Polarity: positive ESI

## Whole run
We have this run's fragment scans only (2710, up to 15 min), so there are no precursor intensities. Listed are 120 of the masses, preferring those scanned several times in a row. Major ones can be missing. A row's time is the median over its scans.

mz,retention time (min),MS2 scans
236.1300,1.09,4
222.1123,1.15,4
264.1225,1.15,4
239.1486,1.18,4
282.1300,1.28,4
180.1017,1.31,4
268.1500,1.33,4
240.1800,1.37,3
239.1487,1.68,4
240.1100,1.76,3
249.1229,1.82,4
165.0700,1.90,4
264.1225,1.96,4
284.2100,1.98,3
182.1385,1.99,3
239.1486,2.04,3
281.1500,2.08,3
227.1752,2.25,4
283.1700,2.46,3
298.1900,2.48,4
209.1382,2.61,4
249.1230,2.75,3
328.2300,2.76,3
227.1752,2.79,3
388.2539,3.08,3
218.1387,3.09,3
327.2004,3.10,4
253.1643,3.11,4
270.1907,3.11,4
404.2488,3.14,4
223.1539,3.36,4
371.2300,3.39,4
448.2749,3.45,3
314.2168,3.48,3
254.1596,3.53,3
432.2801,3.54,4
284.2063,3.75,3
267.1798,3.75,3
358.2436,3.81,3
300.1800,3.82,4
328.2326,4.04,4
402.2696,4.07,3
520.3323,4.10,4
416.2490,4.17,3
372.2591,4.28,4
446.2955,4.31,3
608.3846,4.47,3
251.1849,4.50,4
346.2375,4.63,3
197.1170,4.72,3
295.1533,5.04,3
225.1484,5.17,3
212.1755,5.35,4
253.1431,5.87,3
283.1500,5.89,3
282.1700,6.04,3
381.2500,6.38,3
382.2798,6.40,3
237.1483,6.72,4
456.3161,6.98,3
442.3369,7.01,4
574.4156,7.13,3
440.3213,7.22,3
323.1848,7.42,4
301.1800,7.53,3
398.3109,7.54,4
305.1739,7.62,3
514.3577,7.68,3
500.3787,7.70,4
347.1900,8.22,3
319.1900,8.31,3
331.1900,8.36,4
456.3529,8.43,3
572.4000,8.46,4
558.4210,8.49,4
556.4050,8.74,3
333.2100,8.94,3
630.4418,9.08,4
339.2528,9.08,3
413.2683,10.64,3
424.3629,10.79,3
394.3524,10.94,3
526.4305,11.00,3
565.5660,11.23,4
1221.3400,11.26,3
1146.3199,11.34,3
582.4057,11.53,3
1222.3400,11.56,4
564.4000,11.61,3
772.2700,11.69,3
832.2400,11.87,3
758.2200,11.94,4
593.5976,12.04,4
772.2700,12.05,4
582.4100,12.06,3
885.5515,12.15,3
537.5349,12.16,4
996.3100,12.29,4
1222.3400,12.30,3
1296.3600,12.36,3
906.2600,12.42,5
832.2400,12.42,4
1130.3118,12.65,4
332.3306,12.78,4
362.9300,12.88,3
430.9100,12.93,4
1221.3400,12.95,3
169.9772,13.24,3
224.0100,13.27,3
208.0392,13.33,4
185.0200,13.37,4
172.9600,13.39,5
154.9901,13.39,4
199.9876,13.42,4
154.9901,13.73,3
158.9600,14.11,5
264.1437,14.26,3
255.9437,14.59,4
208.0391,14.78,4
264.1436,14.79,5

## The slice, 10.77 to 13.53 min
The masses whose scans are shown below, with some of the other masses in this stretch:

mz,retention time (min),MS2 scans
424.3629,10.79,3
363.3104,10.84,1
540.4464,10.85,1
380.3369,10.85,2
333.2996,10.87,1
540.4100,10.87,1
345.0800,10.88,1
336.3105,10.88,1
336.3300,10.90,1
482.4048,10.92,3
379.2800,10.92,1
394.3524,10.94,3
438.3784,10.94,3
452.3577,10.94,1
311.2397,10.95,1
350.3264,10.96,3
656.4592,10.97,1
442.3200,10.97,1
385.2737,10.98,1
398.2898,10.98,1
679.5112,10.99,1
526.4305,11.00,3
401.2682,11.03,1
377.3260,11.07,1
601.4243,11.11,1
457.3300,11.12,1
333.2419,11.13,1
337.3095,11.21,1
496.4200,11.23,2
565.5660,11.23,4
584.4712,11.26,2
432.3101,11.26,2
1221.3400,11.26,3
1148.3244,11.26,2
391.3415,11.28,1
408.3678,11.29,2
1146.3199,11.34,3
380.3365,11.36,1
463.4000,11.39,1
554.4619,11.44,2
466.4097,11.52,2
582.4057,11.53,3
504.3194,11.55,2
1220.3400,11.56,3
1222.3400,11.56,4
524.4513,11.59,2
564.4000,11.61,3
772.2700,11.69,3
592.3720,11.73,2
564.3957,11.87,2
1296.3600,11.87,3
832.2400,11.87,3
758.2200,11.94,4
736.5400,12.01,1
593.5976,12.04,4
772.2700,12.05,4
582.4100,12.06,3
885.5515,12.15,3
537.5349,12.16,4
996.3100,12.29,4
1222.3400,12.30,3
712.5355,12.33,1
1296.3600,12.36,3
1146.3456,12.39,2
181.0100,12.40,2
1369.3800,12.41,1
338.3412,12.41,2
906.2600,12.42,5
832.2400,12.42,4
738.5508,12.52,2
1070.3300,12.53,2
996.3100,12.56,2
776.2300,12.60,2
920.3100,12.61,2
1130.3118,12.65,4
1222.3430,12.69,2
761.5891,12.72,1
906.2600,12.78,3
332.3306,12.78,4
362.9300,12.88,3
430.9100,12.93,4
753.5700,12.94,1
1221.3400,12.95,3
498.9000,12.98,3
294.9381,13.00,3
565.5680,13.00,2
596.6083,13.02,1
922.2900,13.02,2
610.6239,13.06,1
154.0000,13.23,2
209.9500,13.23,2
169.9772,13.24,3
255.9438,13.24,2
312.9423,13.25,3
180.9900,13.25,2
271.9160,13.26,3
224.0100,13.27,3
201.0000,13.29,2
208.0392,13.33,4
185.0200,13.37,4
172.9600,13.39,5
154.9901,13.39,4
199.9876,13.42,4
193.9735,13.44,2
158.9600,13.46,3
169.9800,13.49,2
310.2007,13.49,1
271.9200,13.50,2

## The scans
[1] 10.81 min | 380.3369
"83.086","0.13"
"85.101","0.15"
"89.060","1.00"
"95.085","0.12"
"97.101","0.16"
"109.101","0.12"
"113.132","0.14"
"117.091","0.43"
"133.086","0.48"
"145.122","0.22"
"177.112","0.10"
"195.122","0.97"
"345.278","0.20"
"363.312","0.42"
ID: Likely 3,6,9,12-Tetraoxatetracosan-1-ol, CCCCCCCCCCCCOCCOCCOCCOCCO or a close isomer (C20H42O5, [M+NH4]+). Estimated probability 0.76.
Peak formulas, by exact mass: 83.086 C6H11+ | 85.101 C6H13+ | 95.085 C7H11+ | 97.101 C7H13+ | 109.101 C8H13+ | 113.132 C8H17+ | 117.091 C6H13O2+ | 145.122 C8H17O2+ | 195.122 C8H19O5+

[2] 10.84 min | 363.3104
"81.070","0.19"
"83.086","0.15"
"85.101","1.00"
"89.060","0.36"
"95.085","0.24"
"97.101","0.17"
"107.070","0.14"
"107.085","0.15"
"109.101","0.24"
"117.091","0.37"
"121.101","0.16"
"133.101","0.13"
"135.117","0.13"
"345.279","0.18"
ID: Appears at about the same time as scan 1, and the two masses fit one molecule, C20H42O5, as [M+NH4]+ there and [M+H]+ here. That would make the ion C20H43O5+.
Peak formulas, by exact mass: 81.070 C6H9+ | 83.086 C6H11+ | 85.101 C6H13+ | 95.085 C7H11+ | 97.101 C7H13+ | 107.070 C4H11O3+ | 107.085 C8H11+ | 109.101 C8H13+ | 117.091 C6H13O2+ | 135.117 C10H15+

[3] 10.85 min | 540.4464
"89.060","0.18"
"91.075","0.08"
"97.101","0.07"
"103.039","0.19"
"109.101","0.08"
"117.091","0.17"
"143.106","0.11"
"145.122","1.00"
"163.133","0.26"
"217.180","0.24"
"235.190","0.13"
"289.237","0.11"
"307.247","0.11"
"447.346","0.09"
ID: Ion C28H62NO8+, likely [M+NH4]+ of C28H58O8; structure open. Estimated probability 0.79.
Peak formulas, by exact mass: 91.075 C4H11O2+ | 97.101 C7H13+ | 103.039 C4H7O3+ | 109.101 C8H13+ | 117.091 C6H13O2+ | 143.106 C8H15O2+ | 145.122 C8H17O2+ | 163.133 C8H19O3+ | 217.180 C12H25O3+ | 235.190 C12H27O4+ | 289.237 C16H33O4+ | 307.247 C16H35O5+

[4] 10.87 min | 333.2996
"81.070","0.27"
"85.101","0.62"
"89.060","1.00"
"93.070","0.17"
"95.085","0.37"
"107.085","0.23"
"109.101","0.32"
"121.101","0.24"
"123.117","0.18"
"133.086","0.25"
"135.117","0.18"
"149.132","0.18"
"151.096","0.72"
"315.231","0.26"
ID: [M+H]+ of C19H40O4; a weak lead is 2-[2-(2-tridecoxyethoxy)ethoxy]ethanol, CCCCCCCCCCCCCOCCOCCOCCO or something close to it. Estimated probability 0.51.
Structure candidates for C19H40O4 [M+H]+, most likely first: 0.41 2-[2-(2-tridecoxyethoxy)ethoxy]ethanol, CCCCCCCCCCCCCOCCOCCOCCO | 0.59 not listed
Peak formulas, by exact mass: 81.070 C6H9+ | 85.101 C6H13+ | 93.070 C7H9+ | 95.085 C7H11+ | 107.085 C8H11+ | 109.101 C8H13+ | 123.117 C9H15+ | 135.117 C10H15+ | 149.132 C11H17+ | 151.096 C6H15O4+

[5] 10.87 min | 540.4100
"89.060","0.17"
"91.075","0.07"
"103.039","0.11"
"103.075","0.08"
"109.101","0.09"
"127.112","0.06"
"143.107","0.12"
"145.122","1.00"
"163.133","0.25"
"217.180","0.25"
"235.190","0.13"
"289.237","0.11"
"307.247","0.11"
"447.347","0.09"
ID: Ion C27H58NO9+, likely [M+NH4]+ of C27H54O9; structure open. Estimated probability 0.77.
Peak formulas, by exact mass: 89.060 C4H9O2+ | 91.075 C4H11O2+ | 103.039 C4H7O3+ | 103.075 C5H11O2+ | 109.101 C8H13+ | 127.112 C8H15O+ | 143.107 C8H15O2+ | 145.122 C8H17O2+ | 163.133 C8H19O3+ | 217.180 C12H25O3+ | 235.190 C12H27O4+ | 289.237 C16H33O4+ | 307.247 C16H35O5+

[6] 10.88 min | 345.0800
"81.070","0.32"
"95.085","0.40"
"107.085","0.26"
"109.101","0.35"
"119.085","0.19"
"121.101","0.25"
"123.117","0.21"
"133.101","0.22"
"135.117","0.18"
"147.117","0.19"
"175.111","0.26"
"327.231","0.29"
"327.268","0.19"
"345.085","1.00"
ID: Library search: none. Ranked ion formulas (unconfirmed): C14H17O10+, score 0.17. Low-mass fragments fit 135.117 C10H15+, 123.117 C9H15+, 119.085 C9H11+, 109.101 C8H13+, 107.085 C8H11+, 95.085 C7H11+, 81.070 C6H9+.

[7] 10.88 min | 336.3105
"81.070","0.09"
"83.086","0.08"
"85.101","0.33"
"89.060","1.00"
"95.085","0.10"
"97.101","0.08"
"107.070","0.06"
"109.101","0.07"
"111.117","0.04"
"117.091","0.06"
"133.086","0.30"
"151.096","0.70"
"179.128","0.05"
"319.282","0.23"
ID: Likely Triethylene Glycol Monododecyl Ether, CCCCCCCCCCCCOCCOCCOCCO or a close isomer (C18H38O4, [M+NH4]+). Estimated probability 0.78.
Peak formulas, by exact mass: 81.070 C6H9+ | 83.086 C6H11+ | 85.101 C6H13+ | 95.085 C7H11+ | 97.101 C7H13+ | 107.070 C4H11O3+ | 109.101 C8H13+ | 111.117 C8H15+ | 117.091 C6H13O2+ | 151.096 C6H15O4+ | 179.128 C8H19O4+

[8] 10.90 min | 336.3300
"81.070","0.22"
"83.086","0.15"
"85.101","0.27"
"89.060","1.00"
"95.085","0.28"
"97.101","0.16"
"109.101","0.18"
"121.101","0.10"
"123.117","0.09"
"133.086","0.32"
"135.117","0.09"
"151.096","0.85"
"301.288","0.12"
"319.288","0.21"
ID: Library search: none. No confident formula. Low-mass fragments fit 135.117 C10H15+, 123.117 C9H15+, 109.101 C8H13+, 97.101 C7H13+, 95.085 C7H11+, 89.060 C4H9O2+, 85.101 C6H13+, 83.086 C6H11+, 81.070 C6H9+. Commonly read as 89.060 (polyethylene glycol unit), though other structures fit.

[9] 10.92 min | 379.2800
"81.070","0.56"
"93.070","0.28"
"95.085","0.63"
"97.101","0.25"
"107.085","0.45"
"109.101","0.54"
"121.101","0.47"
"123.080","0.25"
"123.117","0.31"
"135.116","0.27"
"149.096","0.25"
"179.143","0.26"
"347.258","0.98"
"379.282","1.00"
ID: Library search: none. No confident formula. Low-mass fragments fit 149.096 C10H13O+, 135.116 C10H15+, 123.117 C9H15+, 123.080 C8H11O+, 109.101 C8H13+, 107.085 C8H11+, 97.101 C7H13+, 95.085 C7H11+, 93.070 C7H9+, 81.070 C6H9+.

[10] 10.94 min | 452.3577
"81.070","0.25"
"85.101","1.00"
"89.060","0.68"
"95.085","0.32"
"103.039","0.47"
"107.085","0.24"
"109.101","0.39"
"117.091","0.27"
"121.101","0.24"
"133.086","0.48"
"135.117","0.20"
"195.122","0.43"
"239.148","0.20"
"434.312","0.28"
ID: Ion C23H50NO7+, likely [M+NH4]+ of C23H46O7; structure open. A better scan would help confirm this. Estimated probability 0.83.
Structure candidates for C23H46O7 [M+NH4]+, most likely first: 0.07 C=CCCCCCCCCCOCCOCCOCCOCCOCCOCCO | 0.07 CCCCCCCCCCCCOCCOCCOCCOCCOCCOC=O (in silico) | 0.86 not listed
Peak formulas, by exact mass: 81.070 C6H9+ | 85.101 C6H13+ | 89.060 C4H9O2+ | 95.085 C7H11+ | 103.039 C4H7O3+ | 107.085 C8H11+ | 109.101 C8H13+ | 117.091 C6H13O2+ | 135.117 C10H15+ | 195.122 C8H19O5+ | 239.148 C10H23O6+

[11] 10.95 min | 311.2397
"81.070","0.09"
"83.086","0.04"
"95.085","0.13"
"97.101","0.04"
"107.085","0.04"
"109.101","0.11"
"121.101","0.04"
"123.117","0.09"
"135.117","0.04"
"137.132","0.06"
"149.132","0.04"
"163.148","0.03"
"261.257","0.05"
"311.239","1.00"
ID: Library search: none. Ranked ion formulas (unconfirmed): C19H35OS+, score 0.31. Low-mass fragments fit 163.148 C12H19+, 149.132 C11H17+, 137.132 C10H17+, 135.117 C10H15+, 123.117 C9H15+, 109.101 C8H13+, 107.085 C8H11+, 97.101 C7H13+, 95.085 C7H11+, 83.086 C6H11+, 81.070 C6H9+.

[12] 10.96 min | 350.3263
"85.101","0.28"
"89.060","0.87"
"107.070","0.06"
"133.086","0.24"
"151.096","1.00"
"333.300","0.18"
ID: [M+NH4]+ of C19H40O4; a weak lead is 2-[2-(2-tridecoxyethoxy)ethoxy]ethanol, CCCCCCCCCCCCCOCCOCCOCCO or something close to it. Estimated probability 0.57.
Peak formulas, by exact mass: 85.101 C6H13+ | 107.070 C4H11O3+ | 151.096 C6H15O4+ | 333.300 C19H41O4+ (NH3 lost)

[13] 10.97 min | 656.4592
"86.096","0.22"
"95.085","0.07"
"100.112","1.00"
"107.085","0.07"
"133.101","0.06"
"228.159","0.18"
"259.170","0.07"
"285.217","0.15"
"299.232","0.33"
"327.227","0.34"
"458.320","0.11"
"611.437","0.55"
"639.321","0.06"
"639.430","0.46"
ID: Ion C33H62N5O8+, likely [M+NH4]+ of C33H58N4O8; structure open. Estimated probability 0.96.
Structure candidates for C33H58N4O8 [M+NH4]+, most likely first: 0.16 CC(C)CC1NC(=O)C(C(C)C)NC(=O)CC(C)COC(=O)C(CC(C)C)N(C)C(=O)C(C(C)C)NC(=O)C(C(C)C)OC1=O | 0.07 Sporidesmolide-I, CC(C)CC1N=C(O)C(C(C)C)N=C(O)C(C(C)C)OC(=O)C(CC(C)C)N(C)C(=O)C(C(C)C)N=C(O)C(C(C)C)OC1=O | 0.77 not listed
Peak formulas, by exact mass: 86.096 C5H12N+ | 95.085 C7H11+ | 100.112 C6H14N+ | 107.085 C8H11+ | 228.159 C12H22NO3+ | 259.170 C17H23O2+ | 285.217 C15H29N2O3+ | 299.232 C16H31N2O3+ | 327.227 C17H31N2O4+ | 458.320 C23H44N3O6+ | 611.437 C32H59N4O7+ (CH3NO lost) | 639.430 C33H59N4O8+ (NH3 lost)

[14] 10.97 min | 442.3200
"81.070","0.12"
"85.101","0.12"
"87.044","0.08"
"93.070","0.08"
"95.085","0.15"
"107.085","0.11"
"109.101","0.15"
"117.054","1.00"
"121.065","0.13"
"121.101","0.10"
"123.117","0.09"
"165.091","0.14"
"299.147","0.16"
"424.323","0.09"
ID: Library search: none. No confident formula. Low-mass fragments fit 165.091 C10H13O2+, 123.117 C9H15+, 121.065 C8H9O+, 117.054 C5H9O3+, 109.101 C8H13+, 107.085 C8H11+, 95.085 C7H11+, 93.070 C7H9+, 87.044 C4H7O2+, 85.101 C6H13+, 81.070 C6H9+.

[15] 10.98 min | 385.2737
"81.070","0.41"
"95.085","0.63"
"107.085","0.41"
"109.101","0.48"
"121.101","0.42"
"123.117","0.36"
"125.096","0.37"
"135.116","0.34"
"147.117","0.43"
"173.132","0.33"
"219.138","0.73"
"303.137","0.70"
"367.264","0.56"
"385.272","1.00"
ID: Ion formula C25H37O3+; adduct and structure open. Estimated probability 1.00.
Peak formulas, by exact mass: 81.070 C6H9+ | 95.085 C7H11+ | 107.085 C8H11+ | 109.101 C8H13+ | 123.117 C9H15+ | 125.096 C8H13O+ | 135.116 C10H15+ | 147.117 C11H15+ | 173.132 C13H17+ | 219.138 C14H19O2+ | 385.272 precursor

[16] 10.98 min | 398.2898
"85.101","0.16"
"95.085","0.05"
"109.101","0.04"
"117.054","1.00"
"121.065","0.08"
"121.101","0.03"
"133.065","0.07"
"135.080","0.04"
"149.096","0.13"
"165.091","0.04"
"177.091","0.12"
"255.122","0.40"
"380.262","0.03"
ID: Ion C22H40NO5+, likely [M+NH4]+ of C22H36O5; structure open. Estimated probability 0.98. Class: Phenol ethers.
Peak formulas, by exact mass: 85.101 C6H13+ | 95.085 C7H11+ | 117.054 C5H9O3+ | 121.065 C8H9O+ | 133.065 C9H9O+ | 149.096 C10H13O+ | 177.091 C11H13O2+ | 255.122 C13H19O5+

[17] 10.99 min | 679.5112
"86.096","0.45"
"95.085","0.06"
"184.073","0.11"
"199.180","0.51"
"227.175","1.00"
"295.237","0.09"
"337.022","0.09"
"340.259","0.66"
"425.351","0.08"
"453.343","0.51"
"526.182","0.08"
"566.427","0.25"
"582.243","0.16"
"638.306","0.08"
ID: Ion formula C36H67N6O6+; adduct and structure open. Estimated probability 0.99.
Peak formulas, by exact mass: 86.096 C5H12N+ | 95.085 C7H11+ | 199.180 C11H23N2O+ | 227.175 C12H23N2O2+ | 295.237 C17H31N2O2+ | 340.259 C18H34N3O3+ | 453.343 C24H45N4O4+ | 566.427 C30H56N5O5+

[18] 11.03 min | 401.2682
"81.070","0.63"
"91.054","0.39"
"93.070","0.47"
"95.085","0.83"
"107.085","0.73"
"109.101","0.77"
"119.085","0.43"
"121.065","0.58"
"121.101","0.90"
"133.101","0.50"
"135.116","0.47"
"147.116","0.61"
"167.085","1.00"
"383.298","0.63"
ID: Ion formula C25H37O4+; adduct and structure open. Estimated probability 1.00.
Peak formulas, by exact mass: 81.070 C6H9+ | 91.054 C7H7+ | 93.070 C7H9+ | 95.085 C7H11+ | 107.085 C8H11+ | 109.101 C8H13+ | 119.085 C9H11+ | 121.065 C8H9O+ | 135.116 C10H15+ | 147.116 C11H15+ | 167.085 C13H11+

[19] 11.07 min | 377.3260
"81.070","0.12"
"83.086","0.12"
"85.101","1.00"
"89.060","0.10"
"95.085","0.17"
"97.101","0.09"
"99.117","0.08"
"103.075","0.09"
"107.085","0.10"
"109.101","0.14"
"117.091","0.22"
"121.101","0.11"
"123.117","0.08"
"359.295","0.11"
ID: Ion C21H45O5+, likely [M+H]+ of C21H44O5; structure open. Estimated probability 0.93.
Peak formulas, by exact mass: 81.070 C6H9+ | 83.086 C6H11+ | 85.101 C6H13+ | 95.085 C7H11+ | 97.101 C7H13+ | 99.117 C7H15+ | 103.075 C5H11O2+ | 107.085 C8H11+ | 109.101 C8H13+ | 117.091 C6H13O2+ | 123.117 C9H15+

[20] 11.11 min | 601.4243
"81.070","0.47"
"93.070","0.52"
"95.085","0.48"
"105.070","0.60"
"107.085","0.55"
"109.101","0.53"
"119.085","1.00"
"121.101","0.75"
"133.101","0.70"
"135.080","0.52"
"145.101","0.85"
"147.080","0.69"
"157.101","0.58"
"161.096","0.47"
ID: Ion formula C40H57O4+; adduct and structure open. Estimated probability 1.00.
Peak formulas, by exact mass: 81.070 C6H9+ | 93.070 C7H9+ | 95.085 C7H11+ | 105.070 C8H9+ | 107.085 C8H11+ | 109.101 C8H13+ | 119.085 C9H11+ | 135.080 C9H11O+ | 147.080 C10H11O+ | 157.101 C12H13+ | 161.096 C11H13O+

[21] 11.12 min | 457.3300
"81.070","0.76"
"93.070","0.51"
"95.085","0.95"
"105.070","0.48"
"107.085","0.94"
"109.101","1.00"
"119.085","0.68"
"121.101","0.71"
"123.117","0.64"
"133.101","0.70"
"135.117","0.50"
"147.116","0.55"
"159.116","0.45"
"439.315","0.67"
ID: Ion formula C29H45O4+; adduct and structure open. A better scan would help confirm this. Estimated probability 0.96.
Peak formulas, by exact mass: 81.070 C6H9+ | 93.070 C7H9+ | 95.085 C7H11+ | 105.070 C8H9+ | 107.085 C8H11+ | 109.101 C8H13+ | 119.085 C9H11+ | 123.117 C9H15+ | 135.117 C10H15+ | 147.116 C11H15+

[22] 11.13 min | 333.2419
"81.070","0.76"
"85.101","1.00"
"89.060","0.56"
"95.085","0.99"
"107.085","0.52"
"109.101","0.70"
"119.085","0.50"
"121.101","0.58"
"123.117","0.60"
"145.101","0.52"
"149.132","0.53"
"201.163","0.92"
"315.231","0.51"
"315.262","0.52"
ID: Ion formula probably C21H33O3+. Estimated probability 0.75.
Peak formulas, by exact mass: 81.070 C6H9+ | 85.101 C6H13+ | 95.085 C7H11+ | 107.085 C8H11+ | 109.101 C8H13+ | 119.085 C9H11+ | 123.117 C9H15+ | 149.132 C11H17+ | 201.163 C15H21+ | 315.231 C21H31O2+ (H2O lost)

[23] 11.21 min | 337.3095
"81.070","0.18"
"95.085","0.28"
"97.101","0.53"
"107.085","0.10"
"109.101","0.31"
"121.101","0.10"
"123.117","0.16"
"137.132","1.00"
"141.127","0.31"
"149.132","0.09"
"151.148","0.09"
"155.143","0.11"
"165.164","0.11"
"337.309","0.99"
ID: Ion formula C22H41O2+; adduct and structure open. Estimated probability 0.95.
Peak formulas, by exact mass: 81.070 C6H9+ | 95.085 C7H11+ | 97.101 C7H13+ | 107.085 C8H11+ | 109.101 C8H13+ | 123.117 C9H15+ | 137.132 C10H17+ | 141.127 C9H17O+ | 149.132 C11H17+ | 151.148 C11H19+ | 155.143 C10H19O+ | 165.164 C12H21+ | 337.309 precursor

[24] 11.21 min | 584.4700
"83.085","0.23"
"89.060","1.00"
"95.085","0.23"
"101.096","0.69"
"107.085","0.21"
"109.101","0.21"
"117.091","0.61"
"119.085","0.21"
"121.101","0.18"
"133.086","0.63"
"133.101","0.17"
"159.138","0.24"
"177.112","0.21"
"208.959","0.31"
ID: Ion C30H66NO9+, likely [M+NH4]+ of C30H62O9; structure open. Estimated probability 0.96.
Peak formulas, by exact mass: 83.085 C6H11+ | 89.060 C4H9O2+ | 95.085 C7H11+ | 101.096 C6H13O+ | 107.085 C8H11+ | 109.101 C8H13+ | 117.091 C6H13O2+ | 119.085 C9H11+ | 159.138 C9H19O2+ | 177.112 C8H17O4+

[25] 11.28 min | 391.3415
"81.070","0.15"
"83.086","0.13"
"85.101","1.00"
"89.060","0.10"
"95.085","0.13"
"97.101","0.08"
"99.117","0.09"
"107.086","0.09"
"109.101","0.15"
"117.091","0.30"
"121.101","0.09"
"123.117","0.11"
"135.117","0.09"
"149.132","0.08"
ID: Ion C22H47O5+, likely [M+H]+ of C22H46O5; structure open. Estimated probability 0.93.
Peak formulas, by exact mass: 81.070 C6H9+ | 83.086 C6H11+ | 85.101 C6H13+ | 95.085 C7H11+ | 97.101 C7H13+ | 99.117 C7H15+ | 107.086 C8H11+ | 109.101 C8H13+ | 117.091 C6H13O2+ | 123.117 C9H15+ | 135.117 C10H15+ | 149.132 C11H17+

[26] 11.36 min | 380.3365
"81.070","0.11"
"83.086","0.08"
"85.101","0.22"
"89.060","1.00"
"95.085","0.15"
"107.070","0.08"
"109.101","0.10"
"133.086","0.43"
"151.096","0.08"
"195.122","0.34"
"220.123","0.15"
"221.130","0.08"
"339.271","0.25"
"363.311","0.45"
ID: Likely 3,6,9,12-Tetraoxatetracosan-1-ol, CCCCCCCCCCCCOCCOCCOCCOCCO or a close isomer (C20H42O5, [M+NH4]+). Estimated probability 0.78.
Peak formulas, by exact mass: 81.070 C6H9+ | 83.086 C6H11+ | 85.101 C6H13+ | 95.085 C7H11+ | 107.070 C4H11O3+ | 109.101 C8H13+ | 151.096 C6H15O4+ | 195.122 C8H19O5+ | 363.311 C20H43O5+ (NH3 lost)

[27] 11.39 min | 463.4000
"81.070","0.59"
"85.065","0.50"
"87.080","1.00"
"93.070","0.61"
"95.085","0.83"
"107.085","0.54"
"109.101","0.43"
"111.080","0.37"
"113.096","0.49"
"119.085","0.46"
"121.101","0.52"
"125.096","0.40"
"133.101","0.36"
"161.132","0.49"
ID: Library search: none. No confident formula. Low-mass fragments fit 161.132 C12H17+, 125.096 C8H13O+, 119.085 C9H11+, 113.096 C7H13O+, 111.080 C7H11O+, 109.101 C8H13+, 107.085 C8H11+, 95.085 C7H11+, 93.070 C7H9+, 87.080 C5H11O+, 85.065 C5H9O+, 81.070 C6H9+.

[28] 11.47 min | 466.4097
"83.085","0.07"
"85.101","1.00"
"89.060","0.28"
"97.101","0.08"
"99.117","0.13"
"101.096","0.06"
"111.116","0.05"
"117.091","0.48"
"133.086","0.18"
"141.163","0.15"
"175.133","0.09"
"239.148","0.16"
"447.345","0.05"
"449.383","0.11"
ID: Ion C25H56NO6+, likely [M+NH4]+ of C25H52O6; structure open. Estimated probability 0.98.
Structure candidates for C25H52O6 [M+NH4]+, most likely first: 0.19 CCCCCCCCCCOCC(C)OCC(C)OCC(C)OCC(C)OCC(C)O (in silico) | 0.04 CCCCCCCCCCOC(C)COC(C)COC(C)COC(C)COC(C)CO | 0.77 not listed
Peak formulas, by exact mass: 83.085 C6H11+ | 85.101 C6H13+ | 97.101 C7H13+ | 99.117 C7H15+ | 101.096 C6H13O+ | 111.116 C8H15+ | 117.091 C6H13O2+ | 141.163 C10H21+ | 175.133 C9H19O3+ | 239.148 C10H23O6+ | 449.383 C25H53O6+ (NH3 lost)

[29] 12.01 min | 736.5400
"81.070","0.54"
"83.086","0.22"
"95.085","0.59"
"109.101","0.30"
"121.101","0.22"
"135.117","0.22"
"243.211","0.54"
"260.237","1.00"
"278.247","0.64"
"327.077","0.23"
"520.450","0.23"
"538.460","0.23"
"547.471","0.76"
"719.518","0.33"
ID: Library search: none. Ranked ion formulas (unconfirmed): C48H70N3O3+, score 0.15. Low-mass fragments fit 135.117 C10H15+, 109.101 C8H13+, 95.085 C7H11+, 83.086 C6H11+, 81.070 C6H9+.

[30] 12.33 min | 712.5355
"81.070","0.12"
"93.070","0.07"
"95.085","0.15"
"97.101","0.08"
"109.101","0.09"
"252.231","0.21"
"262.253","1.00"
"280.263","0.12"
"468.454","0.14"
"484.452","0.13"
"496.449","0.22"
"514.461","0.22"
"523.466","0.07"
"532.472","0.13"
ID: Probably HexCer 34:3;O3, C40H73NO9, as [M+H]+. Estimated probability 0.85.
Peak formulas, by exact mass: 81.070 C6H9+ | 93.070 C7H9+ | 95.085 C7H11+ | 97.101 C7H13+ | 109.101 C8H13+ | 252.231 C16H30NO+ | 262.253 C18H32N+ | 280.263 C18H34NO+ | 514.461 C34H60NO2+ | 532.472 C34H62NO3+

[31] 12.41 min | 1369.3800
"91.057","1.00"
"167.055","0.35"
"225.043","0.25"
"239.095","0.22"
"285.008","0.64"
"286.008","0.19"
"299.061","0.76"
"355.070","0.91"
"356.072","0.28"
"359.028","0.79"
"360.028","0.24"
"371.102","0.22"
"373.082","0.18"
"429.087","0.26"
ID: Likely siloxane background ion. Estimated probability 0.95.

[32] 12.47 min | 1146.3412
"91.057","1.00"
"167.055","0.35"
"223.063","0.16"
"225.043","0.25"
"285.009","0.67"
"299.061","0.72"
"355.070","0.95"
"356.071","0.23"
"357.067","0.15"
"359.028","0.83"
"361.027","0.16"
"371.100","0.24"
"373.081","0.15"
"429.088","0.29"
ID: Likely siloxane background ion. Estimated probability 0.95.

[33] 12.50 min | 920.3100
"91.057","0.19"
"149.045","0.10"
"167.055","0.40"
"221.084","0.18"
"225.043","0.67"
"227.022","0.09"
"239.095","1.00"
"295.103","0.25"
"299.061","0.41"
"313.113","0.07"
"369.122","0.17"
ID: Likely siloxane background ion. Estimated probability 0.95.

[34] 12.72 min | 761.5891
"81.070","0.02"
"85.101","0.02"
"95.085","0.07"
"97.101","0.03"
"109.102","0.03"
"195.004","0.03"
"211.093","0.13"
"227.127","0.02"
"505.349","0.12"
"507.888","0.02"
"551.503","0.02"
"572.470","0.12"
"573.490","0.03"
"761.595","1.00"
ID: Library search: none. No confident formula. Low-mass fragments fit 97.101 C7H13+, 95.085 C7H11+, 85.101 C6H13+, 81.070 C6H9+.

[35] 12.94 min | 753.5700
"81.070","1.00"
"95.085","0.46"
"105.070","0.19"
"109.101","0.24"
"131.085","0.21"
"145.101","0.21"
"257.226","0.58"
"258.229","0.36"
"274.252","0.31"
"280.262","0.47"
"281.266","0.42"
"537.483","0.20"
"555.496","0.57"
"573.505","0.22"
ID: A weak lead: HexCer 37:4;O3, C43H77NO9, [M+H]+. What was isolated is the M+1 isotope of that ion. Estimated probability 0.68.

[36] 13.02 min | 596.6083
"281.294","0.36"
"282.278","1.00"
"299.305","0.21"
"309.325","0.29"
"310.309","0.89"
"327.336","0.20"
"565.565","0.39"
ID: Ion formula probably C37H78N3O2+. Estimated probability 0.53.
Structure candidates for C37H74N2O2 [M+NH4]+, most likely first: 0.50 N-[2-(heptadecanoylamino)ethyl]octadecanamide, CCCCCCCCCCCCCCCCCC(=O)NCCNC(=O)CCCCCCCCCCCCCCCC | 0.50 not listed
Peak formulas, by exact mass: 281.294 C18H37N2+ | 282.278 C18H36NO+ | 299.305 C18H39N2O+ | 309.325 C20H41N2+ | 310.309 C20H40NO+ | 327.336 C20H43N2O+ | 565.565 C36H73N2O2+ (CH5N lost)

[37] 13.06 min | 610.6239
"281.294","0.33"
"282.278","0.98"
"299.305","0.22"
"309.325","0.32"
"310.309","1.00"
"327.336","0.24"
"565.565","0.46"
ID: Ion formula probably C38H80N3O2+. This ion alone may not settle the call. Estimated probability 0.77.
Peak formulas, by exact mass: 281.294 C18H37N2+ | 282.278 C18H36NO+ | 299.305 C18H39N2O+ | 309.325 C20H41N2+ | 310.309 C20H40NO+ | 327.336 C20H43N2O+ | 565.565 C36H73N2O2+ (C2H7N lost)

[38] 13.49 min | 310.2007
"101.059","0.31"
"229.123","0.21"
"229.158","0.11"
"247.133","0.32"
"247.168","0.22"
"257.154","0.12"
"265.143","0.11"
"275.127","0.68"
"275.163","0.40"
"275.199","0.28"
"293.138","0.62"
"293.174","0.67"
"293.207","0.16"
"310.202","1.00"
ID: Ion formula C17H28NO4+; adduct and structure open. Estimated probability 0.92.
Peak formulas, by exact mass: 101.059 C5H9O2+ | 229.158 C16H21O+ | 247.133 C15H19O3+ | 247.168 C16H23O2+ (CH5NO2 lost) | 257.154 C17H21O2+ (2 H2O + NH3 lost) | 265.143 C15H21O4+ (C2H7N lost) | 275.163 C17H23O3+ (H2O + NH3 lost) | 293.174 C17H25O4+ (NH3 lost) | 310.202 precursor

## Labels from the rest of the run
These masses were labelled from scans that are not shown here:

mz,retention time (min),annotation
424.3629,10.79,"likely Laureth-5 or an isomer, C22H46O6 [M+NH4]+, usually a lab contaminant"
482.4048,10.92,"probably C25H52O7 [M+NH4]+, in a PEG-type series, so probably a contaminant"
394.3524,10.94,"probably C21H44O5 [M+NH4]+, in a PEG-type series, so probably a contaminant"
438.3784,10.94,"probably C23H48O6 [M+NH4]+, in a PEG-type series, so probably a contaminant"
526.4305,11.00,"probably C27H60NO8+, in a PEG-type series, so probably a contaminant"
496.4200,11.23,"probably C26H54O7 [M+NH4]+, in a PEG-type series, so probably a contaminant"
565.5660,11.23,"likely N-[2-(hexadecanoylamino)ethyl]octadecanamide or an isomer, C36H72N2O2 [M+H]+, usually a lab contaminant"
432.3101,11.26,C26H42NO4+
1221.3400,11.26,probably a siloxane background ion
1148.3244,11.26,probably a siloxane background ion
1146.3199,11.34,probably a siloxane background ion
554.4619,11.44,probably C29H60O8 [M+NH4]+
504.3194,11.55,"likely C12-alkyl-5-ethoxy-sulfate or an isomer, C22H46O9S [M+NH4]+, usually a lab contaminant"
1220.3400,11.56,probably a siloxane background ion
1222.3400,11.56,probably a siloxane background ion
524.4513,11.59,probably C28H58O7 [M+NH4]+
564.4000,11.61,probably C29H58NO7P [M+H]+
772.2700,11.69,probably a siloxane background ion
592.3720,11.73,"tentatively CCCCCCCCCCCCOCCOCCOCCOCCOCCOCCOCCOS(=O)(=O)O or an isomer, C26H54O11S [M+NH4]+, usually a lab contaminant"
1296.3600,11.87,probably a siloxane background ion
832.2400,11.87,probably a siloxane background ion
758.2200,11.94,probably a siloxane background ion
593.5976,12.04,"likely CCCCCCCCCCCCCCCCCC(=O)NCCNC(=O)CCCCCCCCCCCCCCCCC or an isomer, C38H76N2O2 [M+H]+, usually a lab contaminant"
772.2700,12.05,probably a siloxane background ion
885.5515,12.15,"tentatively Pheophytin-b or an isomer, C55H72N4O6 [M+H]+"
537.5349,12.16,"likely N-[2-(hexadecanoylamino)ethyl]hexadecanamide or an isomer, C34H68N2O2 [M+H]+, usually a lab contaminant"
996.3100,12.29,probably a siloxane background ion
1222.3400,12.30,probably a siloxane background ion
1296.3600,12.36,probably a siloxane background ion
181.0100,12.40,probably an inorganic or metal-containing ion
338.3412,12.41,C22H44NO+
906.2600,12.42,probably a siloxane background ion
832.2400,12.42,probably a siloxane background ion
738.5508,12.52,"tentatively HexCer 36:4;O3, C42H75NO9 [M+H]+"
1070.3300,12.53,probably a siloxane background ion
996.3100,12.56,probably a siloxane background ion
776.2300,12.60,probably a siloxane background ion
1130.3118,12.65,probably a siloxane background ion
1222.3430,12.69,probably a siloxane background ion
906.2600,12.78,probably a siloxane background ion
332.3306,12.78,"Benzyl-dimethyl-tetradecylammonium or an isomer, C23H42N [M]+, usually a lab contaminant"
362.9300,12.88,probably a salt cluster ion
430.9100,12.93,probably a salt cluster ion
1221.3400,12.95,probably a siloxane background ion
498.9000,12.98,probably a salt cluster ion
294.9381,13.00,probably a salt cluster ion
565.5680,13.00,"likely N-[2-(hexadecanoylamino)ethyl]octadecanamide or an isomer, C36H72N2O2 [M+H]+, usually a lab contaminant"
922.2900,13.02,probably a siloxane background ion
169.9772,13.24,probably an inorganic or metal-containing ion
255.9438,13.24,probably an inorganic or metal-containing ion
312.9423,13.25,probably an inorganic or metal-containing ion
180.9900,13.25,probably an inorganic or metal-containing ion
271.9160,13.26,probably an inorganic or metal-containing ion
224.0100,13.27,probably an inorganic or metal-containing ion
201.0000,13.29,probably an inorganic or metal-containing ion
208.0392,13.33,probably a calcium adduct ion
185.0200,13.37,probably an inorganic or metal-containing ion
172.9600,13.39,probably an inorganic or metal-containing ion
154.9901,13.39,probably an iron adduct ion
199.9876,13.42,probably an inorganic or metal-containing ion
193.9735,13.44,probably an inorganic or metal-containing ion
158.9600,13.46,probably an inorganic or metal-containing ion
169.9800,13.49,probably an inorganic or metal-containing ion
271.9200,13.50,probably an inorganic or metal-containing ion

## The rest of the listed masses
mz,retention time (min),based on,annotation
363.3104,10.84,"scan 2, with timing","probably [M+H]+ of the molecule that gives 380.3369 (likely 3,6,9,12-Tetraoxatetracosan-1-ol or an isomer), usually a lab contaminant"
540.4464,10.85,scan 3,"probably C28H58O8 [M+NH4]+, in a PEG-type series, so probably a contaminant"
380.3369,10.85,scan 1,"likely 3,6,9,12-Tetraoxatetracosan-1-ol or an isomer, C20H42O5 [M+NH4]+, usually a lab contaminant"
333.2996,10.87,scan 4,"tentatively 2-[2-(2-tridecoxyethoxy)ethoxy]ethanol or an isomer, C19H40O4 [M+H]+, usually a lab contaminant"
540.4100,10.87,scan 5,probably C27H54O9 [M+NH4]+
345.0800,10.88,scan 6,unknown
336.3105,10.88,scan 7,"likely Triethylene Glycol Monododecyl Ether or an isomer, C18H38O4 [M+NH4]+, usually a lab contaminant"
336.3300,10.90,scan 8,unknown
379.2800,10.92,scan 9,unknown
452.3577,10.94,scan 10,probably C23H46O7 [M+NH4]+
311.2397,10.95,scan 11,unknown
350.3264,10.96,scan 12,"tentatively 2-[2-(2-tridecoxyethoxy)ethoxy]ethanol or an isomer, C19H40O4 [M+NH4]+, usually a lab contaminant"
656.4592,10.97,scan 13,probably C33H58N4O8 [M+NH4]+
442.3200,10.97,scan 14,unknown
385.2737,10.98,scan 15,C25H37O3+
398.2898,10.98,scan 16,probably C22H36O5 [M+NH4]+
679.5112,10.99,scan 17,C36H67N6O6+
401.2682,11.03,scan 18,C25H37O4+
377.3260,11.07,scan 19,probably C21H44O5 [M+H]+
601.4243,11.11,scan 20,C40H57O4+
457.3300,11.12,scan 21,probably C29H45O4+
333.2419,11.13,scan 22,tentatively C21H33O3+
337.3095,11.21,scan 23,C22H41O2+
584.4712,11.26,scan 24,"probably C30H62O9 [M+NH4]+, in a PEG-type series, so probably a contaminant"
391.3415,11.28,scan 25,probably C22H46O5 [M+H]+
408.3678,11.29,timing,probably [M+NH4]+ of the molecule that gives 391.3415 (C22H46O5)
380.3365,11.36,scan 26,"likely 3,6,9,12-Tetraoxatetracosan-1-ol or an isomer, C20H42O5 [M+NH4]+, usually a lab contaminant"
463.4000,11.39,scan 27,unknown
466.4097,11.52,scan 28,probably C25H52O6 [M+NH4]+
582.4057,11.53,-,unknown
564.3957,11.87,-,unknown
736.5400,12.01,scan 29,unknown
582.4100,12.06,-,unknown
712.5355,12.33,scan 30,"likely HexCer 34:3;O3, C40H73NO9 [M+H]+"
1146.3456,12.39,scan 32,probably a siloxane background ion
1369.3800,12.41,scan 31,probably a siloxane background ion
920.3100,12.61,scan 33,probably a siloxane background ion
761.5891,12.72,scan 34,unknown
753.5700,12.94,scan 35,perhaps an isotope peak of C43H78NO9+
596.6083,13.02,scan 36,tentatively C37H78N3O2+
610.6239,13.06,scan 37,tentatively C38H80N3O2+
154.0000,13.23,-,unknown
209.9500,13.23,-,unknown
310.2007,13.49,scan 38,C17H28NO4+

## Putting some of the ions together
- At 10.85 min, 2 masses probably come from one molecule, likely 3,6,9,12-Tetraoxatetracosan-1-ol or an isomer (C20H42O5), usually a lab contaminant: 380.3369 [M+NH4]+ and 363.3104 [M+H]+.
- At 11.28 min, 2 masses probably come from one molecule, C22H46O5: 391.3415 [M+H]+ and 408.3678 [M+NH4]+.